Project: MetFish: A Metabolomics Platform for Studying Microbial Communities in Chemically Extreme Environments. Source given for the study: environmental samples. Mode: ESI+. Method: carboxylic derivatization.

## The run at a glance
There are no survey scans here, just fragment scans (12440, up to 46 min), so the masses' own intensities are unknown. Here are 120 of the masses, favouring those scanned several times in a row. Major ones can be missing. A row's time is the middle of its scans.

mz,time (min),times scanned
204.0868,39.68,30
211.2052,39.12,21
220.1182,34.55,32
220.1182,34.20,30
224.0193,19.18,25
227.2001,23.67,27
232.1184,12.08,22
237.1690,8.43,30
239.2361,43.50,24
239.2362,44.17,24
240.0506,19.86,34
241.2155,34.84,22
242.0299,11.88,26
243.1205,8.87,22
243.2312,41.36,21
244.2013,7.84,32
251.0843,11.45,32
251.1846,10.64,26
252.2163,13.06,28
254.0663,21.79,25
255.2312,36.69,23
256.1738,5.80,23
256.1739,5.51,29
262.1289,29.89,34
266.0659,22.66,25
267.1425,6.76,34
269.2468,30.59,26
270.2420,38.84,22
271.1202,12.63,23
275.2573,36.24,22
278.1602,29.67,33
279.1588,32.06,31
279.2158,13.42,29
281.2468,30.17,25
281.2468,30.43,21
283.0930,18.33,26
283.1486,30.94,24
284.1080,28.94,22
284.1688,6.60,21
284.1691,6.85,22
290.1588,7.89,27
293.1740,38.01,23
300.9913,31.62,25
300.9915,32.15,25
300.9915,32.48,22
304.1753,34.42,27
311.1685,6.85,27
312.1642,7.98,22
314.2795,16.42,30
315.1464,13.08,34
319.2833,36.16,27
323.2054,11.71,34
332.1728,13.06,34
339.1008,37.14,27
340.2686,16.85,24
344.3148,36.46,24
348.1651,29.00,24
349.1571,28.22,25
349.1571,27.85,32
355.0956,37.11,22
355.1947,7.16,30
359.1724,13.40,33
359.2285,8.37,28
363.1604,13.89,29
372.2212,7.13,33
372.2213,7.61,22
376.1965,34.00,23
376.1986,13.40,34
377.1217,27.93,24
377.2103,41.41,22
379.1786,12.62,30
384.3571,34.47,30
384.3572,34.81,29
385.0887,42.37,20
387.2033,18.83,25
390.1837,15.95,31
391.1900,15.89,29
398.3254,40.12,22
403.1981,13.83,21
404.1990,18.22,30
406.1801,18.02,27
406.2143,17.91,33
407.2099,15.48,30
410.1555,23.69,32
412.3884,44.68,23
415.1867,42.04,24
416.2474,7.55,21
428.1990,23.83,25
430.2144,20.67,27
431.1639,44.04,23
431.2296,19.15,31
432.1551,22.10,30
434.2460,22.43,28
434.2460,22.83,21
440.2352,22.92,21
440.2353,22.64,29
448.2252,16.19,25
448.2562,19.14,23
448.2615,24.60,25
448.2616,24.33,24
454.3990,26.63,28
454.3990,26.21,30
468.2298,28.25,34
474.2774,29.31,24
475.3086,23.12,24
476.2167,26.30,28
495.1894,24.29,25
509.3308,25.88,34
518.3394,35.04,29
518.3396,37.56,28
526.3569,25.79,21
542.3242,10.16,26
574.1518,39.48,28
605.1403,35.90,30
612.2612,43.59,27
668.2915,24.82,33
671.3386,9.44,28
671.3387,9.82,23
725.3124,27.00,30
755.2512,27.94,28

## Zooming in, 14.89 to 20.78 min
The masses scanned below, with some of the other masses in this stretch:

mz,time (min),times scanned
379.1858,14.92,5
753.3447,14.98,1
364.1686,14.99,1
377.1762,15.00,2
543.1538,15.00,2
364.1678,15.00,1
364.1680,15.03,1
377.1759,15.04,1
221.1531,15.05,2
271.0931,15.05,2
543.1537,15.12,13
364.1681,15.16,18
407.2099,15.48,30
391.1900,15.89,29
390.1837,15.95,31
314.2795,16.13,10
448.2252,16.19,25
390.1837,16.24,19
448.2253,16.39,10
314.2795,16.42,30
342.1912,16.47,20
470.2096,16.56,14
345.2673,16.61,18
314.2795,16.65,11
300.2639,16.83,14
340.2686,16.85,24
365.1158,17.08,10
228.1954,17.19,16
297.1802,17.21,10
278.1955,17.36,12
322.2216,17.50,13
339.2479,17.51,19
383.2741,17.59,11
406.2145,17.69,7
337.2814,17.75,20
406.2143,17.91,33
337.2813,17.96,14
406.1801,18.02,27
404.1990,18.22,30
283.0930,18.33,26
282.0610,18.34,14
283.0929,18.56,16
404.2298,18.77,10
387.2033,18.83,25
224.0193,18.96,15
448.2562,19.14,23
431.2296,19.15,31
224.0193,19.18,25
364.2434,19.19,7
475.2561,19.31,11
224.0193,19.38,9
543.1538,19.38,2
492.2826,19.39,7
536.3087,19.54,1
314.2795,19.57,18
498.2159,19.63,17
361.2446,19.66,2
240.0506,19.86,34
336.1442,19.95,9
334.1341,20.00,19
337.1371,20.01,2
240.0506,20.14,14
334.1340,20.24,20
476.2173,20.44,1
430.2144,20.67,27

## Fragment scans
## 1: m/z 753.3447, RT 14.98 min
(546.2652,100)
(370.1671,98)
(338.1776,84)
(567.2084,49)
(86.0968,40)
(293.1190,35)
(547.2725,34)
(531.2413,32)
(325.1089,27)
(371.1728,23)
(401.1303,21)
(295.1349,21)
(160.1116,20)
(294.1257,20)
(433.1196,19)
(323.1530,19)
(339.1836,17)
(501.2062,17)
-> Small ions: 86.0968 C5H12N+. Often a marker: 86.0968 (leucine or isoleucine immonium); isomers are possible. No confident formula. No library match.

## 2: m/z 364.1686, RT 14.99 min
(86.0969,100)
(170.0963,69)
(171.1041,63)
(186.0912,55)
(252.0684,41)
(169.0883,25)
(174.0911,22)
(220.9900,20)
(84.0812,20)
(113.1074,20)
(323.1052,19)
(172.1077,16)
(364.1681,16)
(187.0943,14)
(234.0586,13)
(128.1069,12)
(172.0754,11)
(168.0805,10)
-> [M+H]+ of C18H25N3O3S; a weak lead is CN(C)c1cccc2c(S(=O)(=O)NCCCCCC(N)=O)cccc12 or something close to it. Class: Naphthalenes.
Annotated peaks: m/z 364.1681 C18H26N3O3S+ (precursor); m/z 252.0684 C12H14NO3S+; m/z 234.0586 C12H12NO2S+; m/z 186.0912 C12H12NO+; m/z 174.0911 C11H12NO+; m/z 172.0754 C11H10NO+; m/z 171.1041 C12H13N+•; m/z 170.0963 C12H12N+; m/z 169.0883 C12H11N+•; m/z 128.1069 C7H14NO+; m/z 113.1074 C6H13N2+; m/z 86.0969 C5H12N+; m/z 84.0812 C5H10N+

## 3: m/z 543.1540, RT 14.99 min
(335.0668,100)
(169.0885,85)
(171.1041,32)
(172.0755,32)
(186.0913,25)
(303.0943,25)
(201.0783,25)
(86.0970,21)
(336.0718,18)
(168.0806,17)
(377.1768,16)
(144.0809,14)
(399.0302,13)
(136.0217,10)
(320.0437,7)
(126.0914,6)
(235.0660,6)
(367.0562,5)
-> Small ions: 144.0809 C10H10N+, 126.0914 C7H12NO+, 86.0970 C5H12N+. No confident formula. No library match.

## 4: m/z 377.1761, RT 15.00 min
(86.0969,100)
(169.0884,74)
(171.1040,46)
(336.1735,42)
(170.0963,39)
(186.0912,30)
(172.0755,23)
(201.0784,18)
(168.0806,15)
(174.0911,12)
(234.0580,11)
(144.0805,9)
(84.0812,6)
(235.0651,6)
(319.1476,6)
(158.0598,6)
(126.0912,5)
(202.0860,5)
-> Small ions: 170.0963 C12H12N+, 144.0805 C10H10N+, 86.0969 C5H12N+, 84.0812 C5H10N+. No confident formula. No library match.

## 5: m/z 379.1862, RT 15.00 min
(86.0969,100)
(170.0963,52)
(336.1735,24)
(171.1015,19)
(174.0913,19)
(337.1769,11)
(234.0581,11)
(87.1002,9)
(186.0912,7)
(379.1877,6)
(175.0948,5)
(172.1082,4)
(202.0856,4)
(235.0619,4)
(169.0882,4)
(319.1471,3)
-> Likely formula C19H27N3O3S ([M+H]+, ion C19H28N3O3S+). Class: Naphthalenes. The selected precursor is its M+1 isotope peak.

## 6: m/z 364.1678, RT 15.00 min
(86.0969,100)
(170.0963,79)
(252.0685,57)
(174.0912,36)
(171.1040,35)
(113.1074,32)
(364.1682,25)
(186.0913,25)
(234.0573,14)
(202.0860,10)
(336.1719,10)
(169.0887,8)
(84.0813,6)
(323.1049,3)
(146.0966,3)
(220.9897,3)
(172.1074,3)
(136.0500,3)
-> [M+H]+ of C18H25N3O3S; a weak lead is CN(C)c1cccc2c(S(=O)(=O)NCCCCCC(N)=O)cccc12 or something close to it. Class: Naphthalenes.
Annotated peaks: m/z 364.1682 C18H26N3O3S+ (precursor); m/z 252.0685 C12H14NO3S+; m/z 202.0860 C12H12NO2+; m/z 186.0913 C12H12NO+; m/z 174.0912 C11H12NO+; m/z 171.1040 C12H13N+•; m/z 170.0963 C12H12N+; m/z 113.1074 C6H13N2+; m/z 86.0969 C5H12N+; m/z 84.0813 C5H10N+

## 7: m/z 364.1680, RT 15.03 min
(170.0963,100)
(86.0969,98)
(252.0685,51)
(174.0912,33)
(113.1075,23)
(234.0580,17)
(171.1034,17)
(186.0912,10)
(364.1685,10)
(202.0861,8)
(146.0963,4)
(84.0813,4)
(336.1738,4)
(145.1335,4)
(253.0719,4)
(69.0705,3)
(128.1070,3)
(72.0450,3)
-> [M+H]+ of C18H25N3O3S; a weak lead is CN(C)c1cccc2c(S(=O)(=O)NCCCCCC(N)=O)cccc12 or something close to it. Class: Naphthalenes.
Annotated peaks: m/z 364.1685 C18H26N3O3S+ (precursor); m/z 336.1738 C17H26N3O2S+ (loss of CO); m/z 252.0685 C12H14NO3S+; m/z 234.0580 C12H12NO2S+; m/z 202.0861 C12H12NO2+; m/z 186.0912 C12H12NO+; m/z 174.0912 C11H12NO+; m/z 170.0963 C12H12N+; m/z 146.0963 C10H12N+; m/z 113.1075 C6H13N2+; m/z 86.0969 C5H12N+; m/z 84.0813 C5H10N+

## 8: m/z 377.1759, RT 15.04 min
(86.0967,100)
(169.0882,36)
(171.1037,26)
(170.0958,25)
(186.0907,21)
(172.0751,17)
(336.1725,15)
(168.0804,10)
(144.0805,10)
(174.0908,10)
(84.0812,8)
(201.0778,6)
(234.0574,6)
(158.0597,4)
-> Small ions: 144.0805 C10H10N+, 86.0967 C5H12N+, 84.0812 C5H10N+. No confident formula. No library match.

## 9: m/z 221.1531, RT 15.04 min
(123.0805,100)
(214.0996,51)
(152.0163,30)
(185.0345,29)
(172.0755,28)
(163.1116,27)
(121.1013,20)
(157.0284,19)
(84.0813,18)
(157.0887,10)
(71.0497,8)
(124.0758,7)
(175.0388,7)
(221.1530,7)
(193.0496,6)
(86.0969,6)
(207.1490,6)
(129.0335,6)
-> Small ions: 123.0805 C8H11O+, 121.1013 C9H13+, 86.0969 C5H12N+, 84.0813 C5H10N+, 71.0497 C4H7O+. Often a marker: 84.0813 (lysine or pipecolate immonium); isomers are possible. No confident formula. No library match.

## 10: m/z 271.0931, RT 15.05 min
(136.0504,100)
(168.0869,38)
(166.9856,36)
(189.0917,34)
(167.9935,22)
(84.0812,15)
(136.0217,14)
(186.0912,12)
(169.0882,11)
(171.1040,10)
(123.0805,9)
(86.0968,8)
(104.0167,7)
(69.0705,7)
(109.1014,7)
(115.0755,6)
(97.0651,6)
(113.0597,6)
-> Possibly a dimer of the ion at 136.0504. Small ions: 123.0805 C8H11O+, 115.0755 C6H11O2+, 113.0597 C6H9O2+, 109.1014 C8H13+, 97.0651 C6H9O+, 86.0968 C5H12N+, 84.0812 C5H10N+, 69.0705 C5H9+. No confident formula. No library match.

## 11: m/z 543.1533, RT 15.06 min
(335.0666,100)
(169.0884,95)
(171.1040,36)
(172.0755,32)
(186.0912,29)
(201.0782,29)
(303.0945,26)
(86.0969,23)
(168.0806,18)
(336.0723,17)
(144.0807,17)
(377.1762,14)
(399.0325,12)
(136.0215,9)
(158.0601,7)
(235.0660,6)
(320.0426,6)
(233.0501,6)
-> Small ions: 144.0807 C10H10N+, 86.0969 C5H12N+. No confident formula. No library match.

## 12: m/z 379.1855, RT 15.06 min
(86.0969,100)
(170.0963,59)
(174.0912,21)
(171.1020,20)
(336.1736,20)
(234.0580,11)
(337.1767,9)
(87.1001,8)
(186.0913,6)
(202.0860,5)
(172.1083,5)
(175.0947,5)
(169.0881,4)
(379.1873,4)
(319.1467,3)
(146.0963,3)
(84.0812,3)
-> Best ion formula, uncertain: C19H28N3O3S+. The selected precursor is its M+1 isotope peak.

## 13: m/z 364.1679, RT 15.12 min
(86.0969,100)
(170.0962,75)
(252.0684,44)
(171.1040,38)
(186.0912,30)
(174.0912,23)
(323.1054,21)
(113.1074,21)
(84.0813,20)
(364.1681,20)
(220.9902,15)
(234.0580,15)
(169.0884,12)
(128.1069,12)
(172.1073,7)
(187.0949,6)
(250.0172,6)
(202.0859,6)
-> [M+H]+ of C18H25N3O3S; a weak lead is CN(C)c1cccc2c(S(=O)(=O)NCCCCCC(N)=O)cccc12 or something close to it. Class: Naphthalenes.
Annotated peaks: m/z 364.1681 C18H26N3O3S+ (precursor); m/z 252.0684 C12H14NO3S+; m/z 234.0580 C12H12NO2S+; m/z 202.0859 C12H12NO2+; m/z 186.0912 C12H12NO+; m/z 174.0912 C11H12NO+; m/z 171.1040 C12H13N+•; m/z 170.0962 C12H12N+; m/z 169.0884 C12H11N+•; m/z 128.1069 C7H14NO+; m/z 113.1074 C6H13N2+; m/z 86.0969 C5H12N+; m/z 84.0813 C5H10N+

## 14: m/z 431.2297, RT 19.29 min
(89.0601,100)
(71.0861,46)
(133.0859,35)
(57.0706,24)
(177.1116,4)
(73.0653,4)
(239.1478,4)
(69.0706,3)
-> [M+H]+ of C18H38O9S; a weak lead is CCCCCCCCOCCOCCOCCOCCOCCOS(=O)(=O)O or something close to it. Class: Organic sulfuric acids and derivatives.
Candidates for C18H38O9S [M+H]+, with the chance of each: CCCCCCCCOCCOCCOCCOCCOCCOS(=O)(=O)O: 0.49; something else: 0.51
Annotated peaks: m/z 177.1116 C8H17O4+; m/z 133.0859 C6H13O3+; m/z 89.0601 C4H9O2+; m/z 71.0861 C5H11+; m/z 57.0706 C4H9+

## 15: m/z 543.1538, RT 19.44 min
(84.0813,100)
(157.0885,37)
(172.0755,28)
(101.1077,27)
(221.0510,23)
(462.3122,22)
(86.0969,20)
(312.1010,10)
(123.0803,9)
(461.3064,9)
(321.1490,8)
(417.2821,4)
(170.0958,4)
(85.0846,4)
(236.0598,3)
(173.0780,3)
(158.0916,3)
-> Small ions: 101.1077 C5H13N2+, 86.0969 C5H12N+, 84.0813 C5H10N+. Often a marker: 86.0969 (leucine or isoleucine immonium), 84.0813 (lysine or pipecolate immonium); isomers are possible. No confident formula. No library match.

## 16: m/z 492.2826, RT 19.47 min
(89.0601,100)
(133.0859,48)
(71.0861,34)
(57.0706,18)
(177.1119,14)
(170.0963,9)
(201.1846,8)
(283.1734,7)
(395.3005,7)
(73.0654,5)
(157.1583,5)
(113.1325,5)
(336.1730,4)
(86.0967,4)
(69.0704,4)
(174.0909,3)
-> [M+NH4]+ of C20H42O10S; best candidate, uncertain: CCCCCCCCOCCOCCOCCOCCOCCOCCOS(=O)(=O)O. Class: Organic sulfuric acids and derivatives.
Candidates for C20H42O10S [M+NH4]+, with the chance of each: CCCCCCCCOCCOCCOCCOCCOCCOCCOS(=O)(=O)O: 0.52; something else: 0.48
Annotated peaks: m/z 395.3005 C20H43O7+ (loss of H3NO3S); m/z 201.1846 C12H25O2+; m/z 177.1119 C8H17O4+; m/z 170.0963 C12H12N+; m/z 157.1583 C10H21O+; m/z 133.0859 C6H13O3+; m/z 113.1325 C8H17+; m/z 89.0601 C4H9O2+; m/z 73.0654 C4H9O+; m/z 71.0861 C5H11+; m/z 57.0706 C4H9+

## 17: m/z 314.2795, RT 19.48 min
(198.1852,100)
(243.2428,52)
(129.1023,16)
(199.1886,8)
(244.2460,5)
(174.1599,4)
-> Formula candidates: C17H36N3O2+ 0.77. If right, neutral C17H35N3O2, [M+H]+. Assuming C17H36N3O2+: assigned ions: 243.2428 C14H31N2O+, 198.1852 C12H24NO+, 129.1023 C6H13N2O+. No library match.

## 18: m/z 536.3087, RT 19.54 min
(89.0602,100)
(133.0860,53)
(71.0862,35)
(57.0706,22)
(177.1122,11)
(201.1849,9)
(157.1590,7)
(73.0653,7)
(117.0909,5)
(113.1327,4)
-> Small ions: 157.1590 C10H21O+, 133.0860 C6H13O3+, 89.0602 C4H9O2+, 73.0653 C4H9O+, 71.0862 C5H11+, 57.0706 C4H9+. Often a marker: 133.0860 (polyethylene glycol unit), 89.0602 (polyethylene glycol unit); isomers are possible. No confident formula. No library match.

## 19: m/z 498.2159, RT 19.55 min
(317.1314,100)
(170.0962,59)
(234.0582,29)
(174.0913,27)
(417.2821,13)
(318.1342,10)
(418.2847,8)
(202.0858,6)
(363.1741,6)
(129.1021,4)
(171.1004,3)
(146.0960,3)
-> Small ions: 170.0962 C12H12N+. No confident formula. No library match.

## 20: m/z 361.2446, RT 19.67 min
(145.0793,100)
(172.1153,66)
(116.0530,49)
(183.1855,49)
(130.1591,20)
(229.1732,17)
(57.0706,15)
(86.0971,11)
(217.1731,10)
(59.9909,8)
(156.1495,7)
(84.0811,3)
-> Small ions: 156.1495 C8H18N3+, 130.1591 C8H20N+, 86.0971 C5H12N+, 57.0706 C4H9+. No confident formula. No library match.

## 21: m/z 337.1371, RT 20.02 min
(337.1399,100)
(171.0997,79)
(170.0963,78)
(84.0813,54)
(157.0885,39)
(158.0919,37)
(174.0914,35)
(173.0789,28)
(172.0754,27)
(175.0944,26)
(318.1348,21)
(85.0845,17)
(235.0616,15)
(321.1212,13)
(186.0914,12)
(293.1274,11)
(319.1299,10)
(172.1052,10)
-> Small ions: 170.0963 C12H12N+, 84.0813 C5H10N+. Often a marker: 84.0813 (lysine or pipecolate immonium); isomers are possible. No confident formula. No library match.

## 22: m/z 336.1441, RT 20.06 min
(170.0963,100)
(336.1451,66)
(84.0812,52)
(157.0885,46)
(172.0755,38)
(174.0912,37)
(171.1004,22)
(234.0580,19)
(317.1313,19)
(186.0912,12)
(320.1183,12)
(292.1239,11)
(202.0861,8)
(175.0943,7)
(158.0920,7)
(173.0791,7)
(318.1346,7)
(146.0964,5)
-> Likely formula C17H22N2O3S ([M+H]+, ion C17H23N2O3S+). The selected precursor is its M+1 isotope peak.

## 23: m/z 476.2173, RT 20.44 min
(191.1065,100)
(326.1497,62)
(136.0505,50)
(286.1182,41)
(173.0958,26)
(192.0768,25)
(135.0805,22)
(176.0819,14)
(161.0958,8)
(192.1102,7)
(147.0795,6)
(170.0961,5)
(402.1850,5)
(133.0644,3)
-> Likely formula C27H29N3O5 ([M+H]+, ion C27H30N3O5+).
Candidates for C27H29N3O5 [M+H]+, with the chance of each: CC(C)(c1ccc(OCC(O)COn2nnc3ccccc32)cc1)c1ccc(OCC2CO2)cc1 (in silico): 0.21; something else: 0.79
Annotated peaks: m/z 326.1497 C18H20N3O3+; m/z 286.1182 C15H16N3O3+; m/z 192.0768 C9H10N3O2+; m/z 191.1065 C12H15O2+; m/z 176.0819 C9H10N3O+; m/z 173.0958 C12H13O+; m/z 170.0961 C12H12N+; m/z 161.0958 C11H13O+; m/z 136.0505 C6H6N3O+; m/z 135.0805 C9H11O+

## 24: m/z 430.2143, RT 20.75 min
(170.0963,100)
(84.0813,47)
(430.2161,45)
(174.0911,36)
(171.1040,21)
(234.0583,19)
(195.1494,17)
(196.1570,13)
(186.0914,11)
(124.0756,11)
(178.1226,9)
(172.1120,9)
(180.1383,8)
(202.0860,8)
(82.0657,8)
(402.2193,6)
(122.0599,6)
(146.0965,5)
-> Best ion formula, uncertain: C23H32N3O3S+.
Annotated peaks: m/z 430.2161 C23H32N3O3S+ (precursor); m/z 234.0583 C12H12NO2S+; m/z 202.0860 C12H12NO2+; m/z 195.1494 C11H19N2O+; m/z 186.0914 C12H12NO+; m/z 180.1383 C11H18NO+; m/z 178.1226 C11H16NO+; m/z 174.0911 C11H12NO+; m/z 172.1120 C12H14N+; m/z 171.1040 C12H13N+•; m/z 170.0963 C12H12N+; m/z 146.0965 C10H12N+; m/z 124.0756 C7H10NO+; m/z 122.0599 C7H8NO+; m/z 84.0813 C5H10N+; m/z 82.0657 C5H8N+

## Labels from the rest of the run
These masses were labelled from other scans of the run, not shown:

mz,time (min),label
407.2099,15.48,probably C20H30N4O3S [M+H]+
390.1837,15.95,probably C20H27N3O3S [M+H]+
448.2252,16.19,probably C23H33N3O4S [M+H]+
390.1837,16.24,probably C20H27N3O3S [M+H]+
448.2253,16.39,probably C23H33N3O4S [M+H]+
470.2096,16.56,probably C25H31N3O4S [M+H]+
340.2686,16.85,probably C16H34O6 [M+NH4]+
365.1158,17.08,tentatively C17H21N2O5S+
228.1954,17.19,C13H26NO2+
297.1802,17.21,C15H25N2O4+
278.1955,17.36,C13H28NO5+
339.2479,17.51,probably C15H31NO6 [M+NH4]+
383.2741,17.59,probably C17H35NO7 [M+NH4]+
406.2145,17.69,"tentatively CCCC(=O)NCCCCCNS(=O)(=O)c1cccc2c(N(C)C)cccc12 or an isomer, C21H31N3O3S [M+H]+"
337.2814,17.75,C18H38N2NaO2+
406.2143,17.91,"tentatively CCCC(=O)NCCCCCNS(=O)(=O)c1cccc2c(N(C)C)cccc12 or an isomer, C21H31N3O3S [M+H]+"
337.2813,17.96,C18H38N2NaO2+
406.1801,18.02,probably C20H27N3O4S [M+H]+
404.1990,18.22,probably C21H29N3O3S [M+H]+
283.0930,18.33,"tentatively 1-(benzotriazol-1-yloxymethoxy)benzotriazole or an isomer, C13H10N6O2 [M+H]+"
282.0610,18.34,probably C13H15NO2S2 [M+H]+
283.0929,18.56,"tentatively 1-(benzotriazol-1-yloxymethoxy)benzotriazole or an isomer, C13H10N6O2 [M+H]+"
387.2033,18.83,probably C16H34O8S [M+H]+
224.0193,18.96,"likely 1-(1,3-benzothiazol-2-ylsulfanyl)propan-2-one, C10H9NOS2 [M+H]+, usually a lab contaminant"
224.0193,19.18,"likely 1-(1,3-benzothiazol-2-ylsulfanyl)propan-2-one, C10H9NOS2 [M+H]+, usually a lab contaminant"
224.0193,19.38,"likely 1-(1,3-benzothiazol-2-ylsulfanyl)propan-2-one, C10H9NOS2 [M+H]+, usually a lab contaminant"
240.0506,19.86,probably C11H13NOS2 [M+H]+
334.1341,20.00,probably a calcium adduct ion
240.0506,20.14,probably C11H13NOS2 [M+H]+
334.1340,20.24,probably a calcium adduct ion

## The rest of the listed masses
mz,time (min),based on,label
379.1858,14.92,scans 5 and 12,perhaps an isotope peak of C19H28N3O3S+
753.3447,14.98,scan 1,unassigned
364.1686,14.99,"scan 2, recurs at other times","tentatively CN(C)c1cccc2c(S(=O)(=O)NCCCCCC(N)=O)cccc12 or an isomer, C18H25N3O3S [M+H]+ (perhaps background, or a peak's tail)"
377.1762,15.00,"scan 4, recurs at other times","unassigned (perhaps background, or a peak's tail)"
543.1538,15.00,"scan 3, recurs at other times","unassigned (perhaps background, or a peak's tail)"
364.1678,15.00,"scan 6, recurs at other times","tentatively CN(C)c1cccc2c(S(=O)(=O)NCCCCCC(N)=O)cccc12 or an isomer, C18H25N3O3S [M+H]+ (perhaps background, or a peak's tail)"
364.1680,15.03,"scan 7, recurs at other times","tentatively CN(C)c1cccc2c(S(=O)(=O)NCCCCCC(N)=O)cccc12 or an isomer, C18H25N3O3S [M+H]+ (perhaps background, or a peak's tail)"
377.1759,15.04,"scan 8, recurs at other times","unassigned (perhaps background, or a peak's tail)"
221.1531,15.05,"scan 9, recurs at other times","unassigned (perhaps background, or a peak's tail)"
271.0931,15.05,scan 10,unassigned
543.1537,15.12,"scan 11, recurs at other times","unassigned (perhaps background, or a peak's tail)"
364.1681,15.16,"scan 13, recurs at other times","tentatively CN(C)c1cccc2c(S(=O)(=O)NCCCCCC(N)=O)cccc12 or an isomer, C18H25N3O3S [M+H]+ (perhaps background, or a peak's tail)"
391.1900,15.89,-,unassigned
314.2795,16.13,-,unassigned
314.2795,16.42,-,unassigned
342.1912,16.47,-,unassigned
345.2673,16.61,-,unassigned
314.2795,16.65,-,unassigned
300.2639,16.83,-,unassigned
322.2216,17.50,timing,probably [M+H]+ of the molecule that gives 339.2479 (C15H31NO6)
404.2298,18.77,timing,probably [M+NH4]+ of the molecule that gives 387.2033 (C16H34O8S)
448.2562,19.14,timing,"probably [M+NH4]+ of the molecule that gives 431.2296 (tentatively CCCCCCCCOCCOCCOCCOCCOCCOS(=O)(=O)O or an isomer), usually a lab contaminant"
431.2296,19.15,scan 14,"tentatively CCCCCCCCOCCOCCOCCOCCOCCOS(=O)(=O)O or an isomer, C18H38O9S [M+H]+, usually a lab contaminant"
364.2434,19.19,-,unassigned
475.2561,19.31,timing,"probably [M+H]+ of the molecule that gives 492.2826 (tentatively CCCCCCCCOCCOCCOCCOCCOCCOCCOS(=O)(=O)O), usually a lab contaminant"
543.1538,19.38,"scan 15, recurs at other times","unassigned (perhaps background, or a peak's tail)"
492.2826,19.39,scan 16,"tentatively CCCCCCCCOCCOCCOCCOCCOCCOCCOS(=O)(=O)O, C20H42O10S [M+NH4]+, usually a lab contaminant"
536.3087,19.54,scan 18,unassigned
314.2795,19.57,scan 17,unassigned
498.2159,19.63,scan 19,unassigned
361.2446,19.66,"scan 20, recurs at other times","unassigned (perhaps background, or a peak's tail)"
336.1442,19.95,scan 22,perhaps an isotope peak of C17H23N2O3S+
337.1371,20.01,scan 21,unassigned
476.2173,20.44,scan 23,probably C27H29N3O5 [M+H]+
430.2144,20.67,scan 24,tentatively C23H32N3O3S+

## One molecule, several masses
- At 17.51 min, 2 masses probably come from one molecule, C15H31NO6: 339.2479 [M+NH4]+ and 322.2216 [M+H]+.
- At 18.83 min, 2 masses probably come from one molecule, C16H34O8S: 387.2033 [M+H]+ and 404.2298 [M+NH4]+.
- At 19.15 min, 2 masses probably come from one molecule, tentatively CCCCCCCCOCCOCCOCCOCCOCCOS(=O)(=O)O or an isomer (C18H38O9S), usually a lab contaminant: 431.2296 [M+H]+ and 448.2562 [M+NH4]+.
- At 19.39 min, 2 masses probably come from one molecule, tentatively CCCCCCCCOCCOCCOCCOCCOCCOCCOS(=O)(=O)O (C20H42O10S), usually a lab contaminant: 492.2826 [M+NH4]+ and 475.2561 [M+H]+.